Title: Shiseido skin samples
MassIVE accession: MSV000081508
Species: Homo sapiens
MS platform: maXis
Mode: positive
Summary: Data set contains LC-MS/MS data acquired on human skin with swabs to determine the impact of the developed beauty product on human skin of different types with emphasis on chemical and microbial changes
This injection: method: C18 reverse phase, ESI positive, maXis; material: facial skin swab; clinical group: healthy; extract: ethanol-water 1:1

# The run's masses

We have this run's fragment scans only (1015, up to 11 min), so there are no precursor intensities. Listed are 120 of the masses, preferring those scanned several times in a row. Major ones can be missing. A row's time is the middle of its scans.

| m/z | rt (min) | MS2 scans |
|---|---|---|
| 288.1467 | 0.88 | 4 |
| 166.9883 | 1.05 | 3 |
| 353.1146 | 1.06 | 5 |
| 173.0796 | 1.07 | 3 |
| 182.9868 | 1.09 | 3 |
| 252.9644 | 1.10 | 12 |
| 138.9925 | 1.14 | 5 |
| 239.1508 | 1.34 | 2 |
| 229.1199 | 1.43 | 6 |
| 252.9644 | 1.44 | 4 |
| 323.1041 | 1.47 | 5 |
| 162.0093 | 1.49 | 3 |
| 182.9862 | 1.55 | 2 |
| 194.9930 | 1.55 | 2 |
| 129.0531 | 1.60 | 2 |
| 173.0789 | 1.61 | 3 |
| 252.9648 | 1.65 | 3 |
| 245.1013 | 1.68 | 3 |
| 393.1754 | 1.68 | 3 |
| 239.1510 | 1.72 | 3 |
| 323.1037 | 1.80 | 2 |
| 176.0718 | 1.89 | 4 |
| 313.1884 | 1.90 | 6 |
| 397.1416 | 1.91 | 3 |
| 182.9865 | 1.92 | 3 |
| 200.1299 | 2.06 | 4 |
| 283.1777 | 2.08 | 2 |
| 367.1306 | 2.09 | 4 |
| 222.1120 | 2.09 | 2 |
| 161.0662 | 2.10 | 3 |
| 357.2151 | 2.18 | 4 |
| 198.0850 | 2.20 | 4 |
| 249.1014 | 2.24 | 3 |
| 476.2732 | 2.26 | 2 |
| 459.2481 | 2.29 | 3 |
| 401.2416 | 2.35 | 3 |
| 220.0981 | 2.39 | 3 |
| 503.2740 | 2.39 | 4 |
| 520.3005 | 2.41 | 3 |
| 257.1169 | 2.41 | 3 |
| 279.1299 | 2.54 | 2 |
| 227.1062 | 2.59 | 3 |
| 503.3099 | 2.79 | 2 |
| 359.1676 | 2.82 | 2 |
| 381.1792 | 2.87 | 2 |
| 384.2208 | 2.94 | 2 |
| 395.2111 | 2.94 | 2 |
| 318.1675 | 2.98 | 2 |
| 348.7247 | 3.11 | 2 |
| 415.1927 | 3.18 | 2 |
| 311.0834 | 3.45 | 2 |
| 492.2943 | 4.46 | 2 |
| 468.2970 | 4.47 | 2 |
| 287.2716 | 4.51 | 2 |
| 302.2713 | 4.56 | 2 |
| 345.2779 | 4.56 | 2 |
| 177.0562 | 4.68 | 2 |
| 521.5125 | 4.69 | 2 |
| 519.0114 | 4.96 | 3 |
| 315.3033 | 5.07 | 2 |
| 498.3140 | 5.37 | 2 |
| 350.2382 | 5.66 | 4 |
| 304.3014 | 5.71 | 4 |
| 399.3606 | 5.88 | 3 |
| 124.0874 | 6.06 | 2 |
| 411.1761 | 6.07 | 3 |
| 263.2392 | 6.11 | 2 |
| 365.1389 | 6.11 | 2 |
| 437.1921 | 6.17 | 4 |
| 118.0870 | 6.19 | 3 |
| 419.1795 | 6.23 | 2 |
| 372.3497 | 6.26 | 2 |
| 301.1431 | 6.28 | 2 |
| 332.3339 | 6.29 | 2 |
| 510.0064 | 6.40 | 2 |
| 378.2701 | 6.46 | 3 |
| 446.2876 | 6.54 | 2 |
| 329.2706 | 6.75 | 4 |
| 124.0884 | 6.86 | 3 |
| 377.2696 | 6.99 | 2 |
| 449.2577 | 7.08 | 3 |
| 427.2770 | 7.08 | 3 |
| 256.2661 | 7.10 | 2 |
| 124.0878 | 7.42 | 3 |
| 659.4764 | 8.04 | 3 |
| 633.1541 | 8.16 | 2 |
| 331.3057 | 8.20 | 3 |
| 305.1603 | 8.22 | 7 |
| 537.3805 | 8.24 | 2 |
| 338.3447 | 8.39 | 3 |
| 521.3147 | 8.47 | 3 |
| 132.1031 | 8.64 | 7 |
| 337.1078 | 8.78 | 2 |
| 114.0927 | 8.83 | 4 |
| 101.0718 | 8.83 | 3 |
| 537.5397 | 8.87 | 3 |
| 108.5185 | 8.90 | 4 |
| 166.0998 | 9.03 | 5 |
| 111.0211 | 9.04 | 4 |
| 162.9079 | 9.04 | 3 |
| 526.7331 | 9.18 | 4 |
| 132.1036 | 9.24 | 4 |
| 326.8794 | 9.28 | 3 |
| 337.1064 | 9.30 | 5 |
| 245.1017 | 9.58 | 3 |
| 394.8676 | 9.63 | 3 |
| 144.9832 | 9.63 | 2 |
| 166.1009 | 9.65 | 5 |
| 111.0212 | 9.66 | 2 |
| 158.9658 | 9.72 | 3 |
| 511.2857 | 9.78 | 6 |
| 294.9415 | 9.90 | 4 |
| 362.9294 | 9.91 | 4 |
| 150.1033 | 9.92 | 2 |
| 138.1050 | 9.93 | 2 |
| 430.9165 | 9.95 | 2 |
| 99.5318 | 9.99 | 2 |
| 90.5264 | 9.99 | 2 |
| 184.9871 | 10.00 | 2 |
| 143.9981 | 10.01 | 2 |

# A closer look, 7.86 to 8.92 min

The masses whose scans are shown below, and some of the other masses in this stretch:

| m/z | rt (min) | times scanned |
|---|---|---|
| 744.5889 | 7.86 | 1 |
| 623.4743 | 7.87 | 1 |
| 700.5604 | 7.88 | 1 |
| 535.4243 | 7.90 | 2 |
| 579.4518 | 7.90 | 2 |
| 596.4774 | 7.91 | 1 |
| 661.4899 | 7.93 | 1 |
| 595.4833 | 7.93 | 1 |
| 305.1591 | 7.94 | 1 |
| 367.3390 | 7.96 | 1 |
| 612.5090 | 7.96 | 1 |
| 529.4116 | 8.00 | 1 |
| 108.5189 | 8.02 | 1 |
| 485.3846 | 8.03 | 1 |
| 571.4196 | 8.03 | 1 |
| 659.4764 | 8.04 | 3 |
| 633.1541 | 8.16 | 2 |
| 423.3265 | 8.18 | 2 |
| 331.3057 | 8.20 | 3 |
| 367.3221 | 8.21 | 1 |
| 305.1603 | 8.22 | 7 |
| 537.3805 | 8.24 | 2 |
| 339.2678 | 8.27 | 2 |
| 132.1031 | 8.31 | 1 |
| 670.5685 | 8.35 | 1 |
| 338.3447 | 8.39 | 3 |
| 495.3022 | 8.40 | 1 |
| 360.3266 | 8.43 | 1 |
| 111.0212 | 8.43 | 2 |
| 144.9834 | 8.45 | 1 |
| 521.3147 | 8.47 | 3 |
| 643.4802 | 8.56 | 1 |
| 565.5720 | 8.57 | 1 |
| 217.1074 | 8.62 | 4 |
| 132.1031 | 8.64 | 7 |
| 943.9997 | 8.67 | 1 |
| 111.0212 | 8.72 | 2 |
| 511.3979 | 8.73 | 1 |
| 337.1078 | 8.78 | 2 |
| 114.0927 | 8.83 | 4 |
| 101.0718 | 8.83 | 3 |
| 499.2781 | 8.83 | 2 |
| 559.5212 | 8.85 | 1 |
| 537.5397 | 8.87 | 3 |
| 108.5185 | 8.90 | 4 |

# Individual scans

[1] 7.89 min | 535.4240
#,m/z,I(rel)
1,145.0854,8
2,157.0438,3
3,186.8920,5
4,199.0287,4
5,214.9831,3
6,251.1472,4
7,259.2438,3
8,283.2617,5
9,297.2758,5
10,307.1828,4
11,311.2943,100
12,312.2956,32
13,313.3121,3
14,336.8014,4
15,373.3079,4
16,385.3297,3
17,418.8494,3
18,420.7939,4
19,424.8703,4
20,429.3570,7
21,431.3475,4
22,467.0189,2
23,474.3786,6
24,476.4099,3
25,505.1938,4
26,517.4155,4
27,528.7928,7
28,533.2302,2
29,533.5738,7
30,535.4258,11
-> Ion C29H59O8+, likely [M+H]+ of C29H58O8; structure open. Likely class: Glycerolipids. A better scan would help confirm this.
Peak formulas, by exact mass: m/z 145.0854 C7H13O3+; m/z 283.2617 C18H35O2+; m/z 297.2758 C19H37O2+; m/z 311.2943 C20H39O2+; m/z 429.3570 C25H49O5+; m/z 431.3475 C28H47O3+; m/z 517.4155 C29H57O7+; m/z 535.4258 C29H59O8+ precursor

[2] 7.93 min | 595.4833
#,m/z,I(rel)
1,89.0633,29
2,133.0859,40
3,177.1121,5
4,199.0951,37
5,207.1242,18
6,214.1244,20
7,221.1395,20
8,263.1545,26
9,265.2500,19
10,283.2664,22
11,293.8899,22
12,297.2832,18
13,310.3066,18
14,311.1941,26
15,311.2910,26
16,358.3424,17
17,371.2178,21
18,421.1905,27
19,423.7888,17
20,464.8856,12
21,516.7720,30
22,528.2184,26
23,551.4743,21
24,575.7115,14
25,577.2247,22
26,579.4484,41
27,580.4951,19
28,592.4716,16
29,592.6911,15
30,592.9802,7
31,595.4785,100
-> Tentative composition C32H67O9+. A better scan would help confirm this. Much of the strong signal is not assigned to this ion.

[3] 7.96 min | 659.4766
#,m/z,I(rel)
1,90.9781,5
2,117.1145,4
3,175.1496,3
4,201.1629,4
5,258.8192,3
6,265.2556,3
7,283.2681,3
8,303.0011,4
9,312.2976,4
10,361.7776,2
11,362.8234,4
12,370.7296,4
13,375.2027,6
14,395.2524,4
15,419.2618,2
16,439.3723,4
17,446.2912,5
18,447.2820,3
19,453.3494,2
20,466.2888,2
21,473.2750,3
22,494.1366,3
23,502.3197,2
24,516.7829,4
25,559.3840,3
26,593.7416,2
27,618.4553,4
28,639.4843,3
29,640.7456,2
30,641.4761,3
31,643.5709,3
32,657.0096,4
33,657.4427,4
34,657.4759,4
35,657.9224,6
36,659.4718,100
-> Tentative composition C34H68NaO10+. Another ion of the same compound would help confirm this.

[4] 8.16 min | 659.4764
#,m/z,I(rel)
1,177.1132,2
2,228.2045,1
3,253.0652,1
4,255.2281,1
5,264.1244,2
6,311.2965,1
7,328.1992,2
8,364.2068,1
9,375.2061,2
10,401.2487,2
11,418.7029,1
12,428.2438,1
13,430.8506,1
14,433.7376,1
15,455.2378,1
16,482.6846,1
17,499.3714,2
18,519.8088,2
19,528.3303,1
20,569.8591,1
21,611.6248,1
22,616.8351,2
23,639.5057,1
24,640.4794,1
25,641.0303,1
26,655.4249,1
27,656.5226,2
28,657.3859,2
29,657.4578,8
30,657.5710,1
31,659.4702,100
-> Tentative composition C34H68NaO10+. Another ion of the same compound would help confirm this.

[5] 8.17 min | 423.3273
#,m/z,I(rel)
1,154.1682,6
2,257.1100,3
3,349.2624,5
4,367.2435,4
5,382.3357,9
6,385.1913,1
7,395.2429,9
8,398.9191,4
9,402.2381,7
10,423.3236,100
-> Tentative composition C27H44NaO2+. Another ion of the same compound would help confirm this.

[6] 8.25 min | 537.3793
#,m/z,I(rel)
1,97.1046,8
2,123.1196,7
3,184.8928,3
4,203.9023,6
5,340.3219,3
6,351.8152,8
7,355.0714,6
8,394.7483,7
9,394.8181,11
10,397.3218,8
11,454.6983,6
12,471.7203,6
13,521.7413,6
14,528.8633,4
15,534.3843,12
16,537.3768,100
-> Tentative composition C29H54NaO7+. Another ion of the same compound would help confirm this.

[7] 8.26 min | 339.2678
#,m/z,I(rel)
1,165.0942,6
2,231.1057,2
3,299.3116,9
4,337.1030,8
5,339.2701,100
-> Tentative composition C22H36NaO+. Another ion of the same compound would help confirm this.

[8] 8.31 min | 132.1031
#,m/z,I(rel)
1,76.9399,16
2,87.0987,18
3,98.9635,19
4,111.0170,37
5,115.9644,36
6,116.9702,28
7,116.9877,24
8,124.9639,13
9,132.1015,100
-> Tentative composition C6H14NO2+. A better scan would help confirm this. Much of the strong signal is not assigned to this ion.

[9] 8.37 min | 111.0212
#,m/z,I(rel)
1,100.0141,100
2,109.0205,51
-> Tentative composition C2H8O3P+. A better scan would help confirm this.

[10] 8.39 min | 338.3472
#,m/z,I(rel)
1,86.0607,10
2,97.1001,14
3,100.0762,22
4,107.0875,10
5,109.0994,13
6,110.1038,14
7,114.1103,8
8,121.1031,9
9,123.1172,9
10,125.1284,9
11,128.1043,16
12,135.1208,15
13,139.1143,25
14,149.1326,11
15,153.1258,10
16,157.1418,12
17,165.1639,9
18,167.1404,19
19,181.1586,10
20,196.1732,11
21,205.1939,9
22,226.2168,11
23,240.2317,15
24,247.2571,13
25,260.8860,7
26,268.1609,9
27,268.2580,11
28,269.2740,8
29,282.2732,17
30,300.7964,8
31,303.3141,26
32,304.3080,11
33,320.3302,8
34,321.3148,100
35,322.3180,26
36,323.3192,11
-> Fragments with one fitting formula: 121.1031 C9H13+, 107.0875 C8H11+, 97.1001 C7H13+, 86.0607 C4H8NO+. Formula: undetermined. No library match.

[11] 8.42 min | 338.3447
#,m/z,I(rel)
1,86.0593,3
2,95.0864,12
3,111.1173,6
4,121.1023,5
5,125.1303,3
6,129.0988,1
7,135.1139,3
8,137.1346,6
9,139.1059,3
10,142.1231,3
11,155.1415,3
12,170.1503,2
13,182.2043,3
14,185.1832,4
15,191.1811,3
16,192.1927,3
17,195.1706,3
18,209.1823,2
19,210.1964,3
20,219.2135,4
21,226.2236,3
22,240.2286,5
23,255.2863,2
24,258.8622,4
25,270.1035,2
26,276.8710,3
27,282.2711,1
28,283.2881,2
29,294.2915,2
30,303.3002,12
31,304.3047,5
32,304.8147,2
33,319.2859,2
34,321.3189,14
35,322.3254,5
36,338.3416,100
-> Tentative composition C22H44NO+.

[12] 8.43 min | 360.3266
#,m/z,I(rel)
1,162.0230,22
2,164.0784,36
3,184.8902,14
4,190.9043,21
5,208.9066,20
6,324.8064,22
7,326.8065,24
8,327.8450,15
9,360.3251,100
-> Tentative composition C22H43NNaO+. Another ion of the same compound would help confirm this.

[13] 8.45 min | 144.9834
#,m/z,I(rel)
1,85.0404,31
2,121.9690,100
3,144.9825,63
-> Tentative composition C5H2N2NaS+. Much of the strong signal is not assigned to this ion.

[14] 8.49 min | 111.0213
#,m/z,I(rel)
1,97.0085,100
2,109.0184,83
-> Tentative composition C2H8O3P+. A better scan would help confirm this.

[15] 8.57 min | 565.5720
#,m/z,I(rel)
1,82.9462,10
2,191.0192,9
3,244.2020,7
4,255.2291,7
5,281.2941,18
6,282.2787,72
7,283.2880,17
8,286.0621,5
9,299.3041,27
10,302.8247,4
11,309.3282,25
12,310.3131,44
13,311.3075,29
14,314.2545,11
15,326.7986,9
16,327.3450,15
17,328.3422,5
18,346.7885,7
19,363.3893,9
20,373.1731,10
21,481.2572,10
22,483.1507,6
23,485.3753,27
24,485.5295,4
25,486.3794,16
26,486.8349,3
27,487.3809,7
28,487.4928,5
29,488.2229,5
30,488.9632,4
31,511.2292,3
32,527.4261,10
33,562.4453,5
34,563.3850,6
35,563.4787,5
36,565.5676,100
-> Likely N-[2-(hexadecanoylamino)ethyl]octadecanamide, CCCCCCCCCCCCCCCCCC(=O)NCCNC(=O)CCCCCCCCCCCCCCC or a close isomer (C36H72N2O2, [M+H]+). Likely class: Fatty Acyls. A better scan would help confirm this.
Peak formulas, by exact mass: m/z 255.2291 C16H31O2+; m/z 281.2941 C18H37N2+; m/z 282.2787 C18H36NO+; m/z 299.3041 C18H39N2O+; m/z 309.3282 C20H41N2+; m/z 310.3131 C20H40NO+; m/z 311.3075 C19H39N2O+; m/z 487.4928 C34H63O+; m/z 565.5676 C36H73N2O2+ precursor

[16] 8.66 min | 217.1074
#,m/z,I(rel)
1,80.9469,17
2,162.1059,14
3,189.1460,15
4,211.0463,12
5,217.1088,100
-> Likely inorganic or metal-containing ion. A better scan would help confirm this.

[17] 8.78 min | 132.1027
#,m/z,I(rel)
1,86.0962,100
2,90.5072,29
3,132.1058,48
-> Tentatively Leucine, CC(C)CC(N)C(=O)O or a related isomer (C6H13NO2, [M+H]+). Likely class: Carboxylic acids and derivatives. A better scan would help confirm this.
Peak formulas, by exact mass: m/z 86.0962 C5H12N+

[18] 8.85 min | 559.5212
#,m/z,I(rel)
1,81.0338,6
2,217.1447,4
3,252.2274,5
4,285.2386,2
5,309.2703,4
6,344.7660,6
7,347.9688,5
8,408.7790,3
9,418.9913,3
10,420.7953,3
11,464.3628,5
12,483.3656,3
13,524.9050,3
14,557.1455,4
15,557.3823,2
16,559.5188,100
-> Ion formula C34H68N2NaO2+; adduct and structure open. Another ion of the same compound would help confirm this.

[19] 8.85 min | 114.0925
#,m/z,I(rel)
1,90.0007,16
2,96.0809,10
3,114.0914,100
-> Tentative composition C6H12NO+. A better scan would help confirm this.

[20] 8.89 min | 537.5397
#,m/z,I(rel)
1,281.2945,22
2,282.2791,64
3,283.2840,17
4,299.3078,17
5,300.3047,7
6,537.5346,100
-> Tentatively N-[2-(hexadecanoylamino)ethyl]hexadecanamide, CCCCCCCCCCCCCCCC(=O)NCCNC(=O)CCCCCCCCCCCCCCC or a related isomer (C34H68N2O2, [M+H]+).
Peak formulas, by exact mass: m/z 281.2945 C18H37N2+; m/z 282.2791 C18H36NO+; m/z 299.3078 C18H39N2O+; m/z 537.5346 C34H69N2O2+ precursor

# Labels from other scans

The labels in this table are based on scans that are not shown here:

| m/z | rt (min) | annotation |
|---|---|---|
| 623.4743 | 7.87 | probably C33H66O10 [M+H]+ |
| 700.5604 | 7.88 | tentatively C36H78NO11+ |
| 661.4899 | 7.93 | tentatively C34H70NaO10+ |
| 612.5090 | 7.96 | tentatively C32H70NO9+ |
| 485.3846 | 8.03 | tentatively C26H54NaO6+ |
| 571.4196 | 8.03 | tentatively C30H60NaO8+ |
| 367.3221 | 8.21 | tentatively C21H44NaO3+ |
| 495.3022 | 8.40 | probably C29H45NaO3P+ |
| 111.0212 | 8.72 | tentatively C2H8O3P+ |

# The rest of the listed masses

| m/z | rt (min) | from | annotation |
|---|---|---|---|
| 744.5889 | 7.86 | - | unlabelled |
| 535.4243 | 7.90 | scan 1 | probably C29H58O8 [M+H]+ |
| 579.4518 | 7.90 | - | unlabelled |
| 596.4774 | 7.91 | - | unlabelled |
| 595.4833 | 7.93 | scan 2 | tentatively C32H67O9+ (the spectrum may be mixed) |
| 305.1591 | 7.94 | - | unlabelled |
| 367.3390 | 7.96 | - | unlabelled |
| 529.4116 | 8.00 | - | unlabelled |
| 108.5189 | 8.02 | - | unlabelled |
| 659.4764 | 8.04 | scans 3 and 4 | tentatively C34H68NaO10+ |
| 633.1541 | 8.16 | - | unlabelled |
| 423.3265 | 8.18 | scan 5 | tentatively C27H44NaO2+ |
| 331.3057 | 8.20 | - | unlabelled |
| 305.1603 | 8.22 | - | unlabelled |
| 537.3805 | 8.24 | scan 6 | tentatively C29H54NaO7+ |
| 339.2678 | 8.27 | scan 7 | tentatively C22H36NaO+ |
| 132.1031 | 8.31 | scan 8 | tentatively C6H14NO2+ (the spectrum may be mixed) |
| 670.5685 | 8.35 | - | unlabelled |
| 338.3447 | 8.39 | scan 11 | tentatively C22H44NO+ |
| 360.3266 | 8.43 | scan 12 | tentatively C22H43NNaO+ |
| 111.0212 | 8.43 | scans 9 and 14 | tentatively C2H8O3P+ |
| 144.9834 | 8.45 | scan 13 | tentatively C5H2N2NaS+ (the spectrum may be mixed) |
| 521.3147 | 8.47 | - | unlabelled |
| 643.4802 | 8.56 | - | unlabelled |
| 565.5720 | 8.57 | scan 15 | likely N-[2-(hexadecanoylamino)ethyl]octadecanamide or an isomer, C36H72N2O2 [M+H]+, usually a lab contaminant |
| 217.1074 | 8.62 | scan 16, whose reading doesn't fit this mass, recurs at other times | unlabelled (perhaps background, or a peak's tail) |
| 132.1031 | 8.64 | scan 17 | tentatively Leucine or an isomer, C6H13NO2 [M+H]+ |
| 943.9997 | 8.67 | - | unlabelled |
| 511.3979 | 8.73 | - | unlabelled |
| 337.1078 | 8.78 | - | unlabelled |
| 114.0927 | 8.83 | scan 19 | tentatively C6H12NO+ |
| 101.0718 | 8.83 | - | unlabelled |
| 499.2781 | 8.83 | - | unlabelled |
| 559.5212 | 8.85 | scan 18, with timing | probably [M+Na]+ of the molecule that gives 537.5397 (tentatively N-[2-(hexadecanoylamino)ethyl]hexadecanamide or an isomer), usually a lab contaminant |
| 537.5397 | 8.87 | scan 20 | tentatively N-[2-(hexadecanoylamino)ethyl]hexadecanamide or an isomer, C34H68N2O2 [M+H]+, usually a lab contaminant |
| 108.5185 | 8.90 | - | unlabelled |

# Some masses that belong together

- At 8.87 min, 2 masses probably come from one molecule, tentatively N-[2-(hexadecanoylamino)ethyl]hexadecanamide or an isomer (C34H68N2O2), usually a lab contaminant: 537.5397 [M+H]+ and 559.5212 [M+Na]+.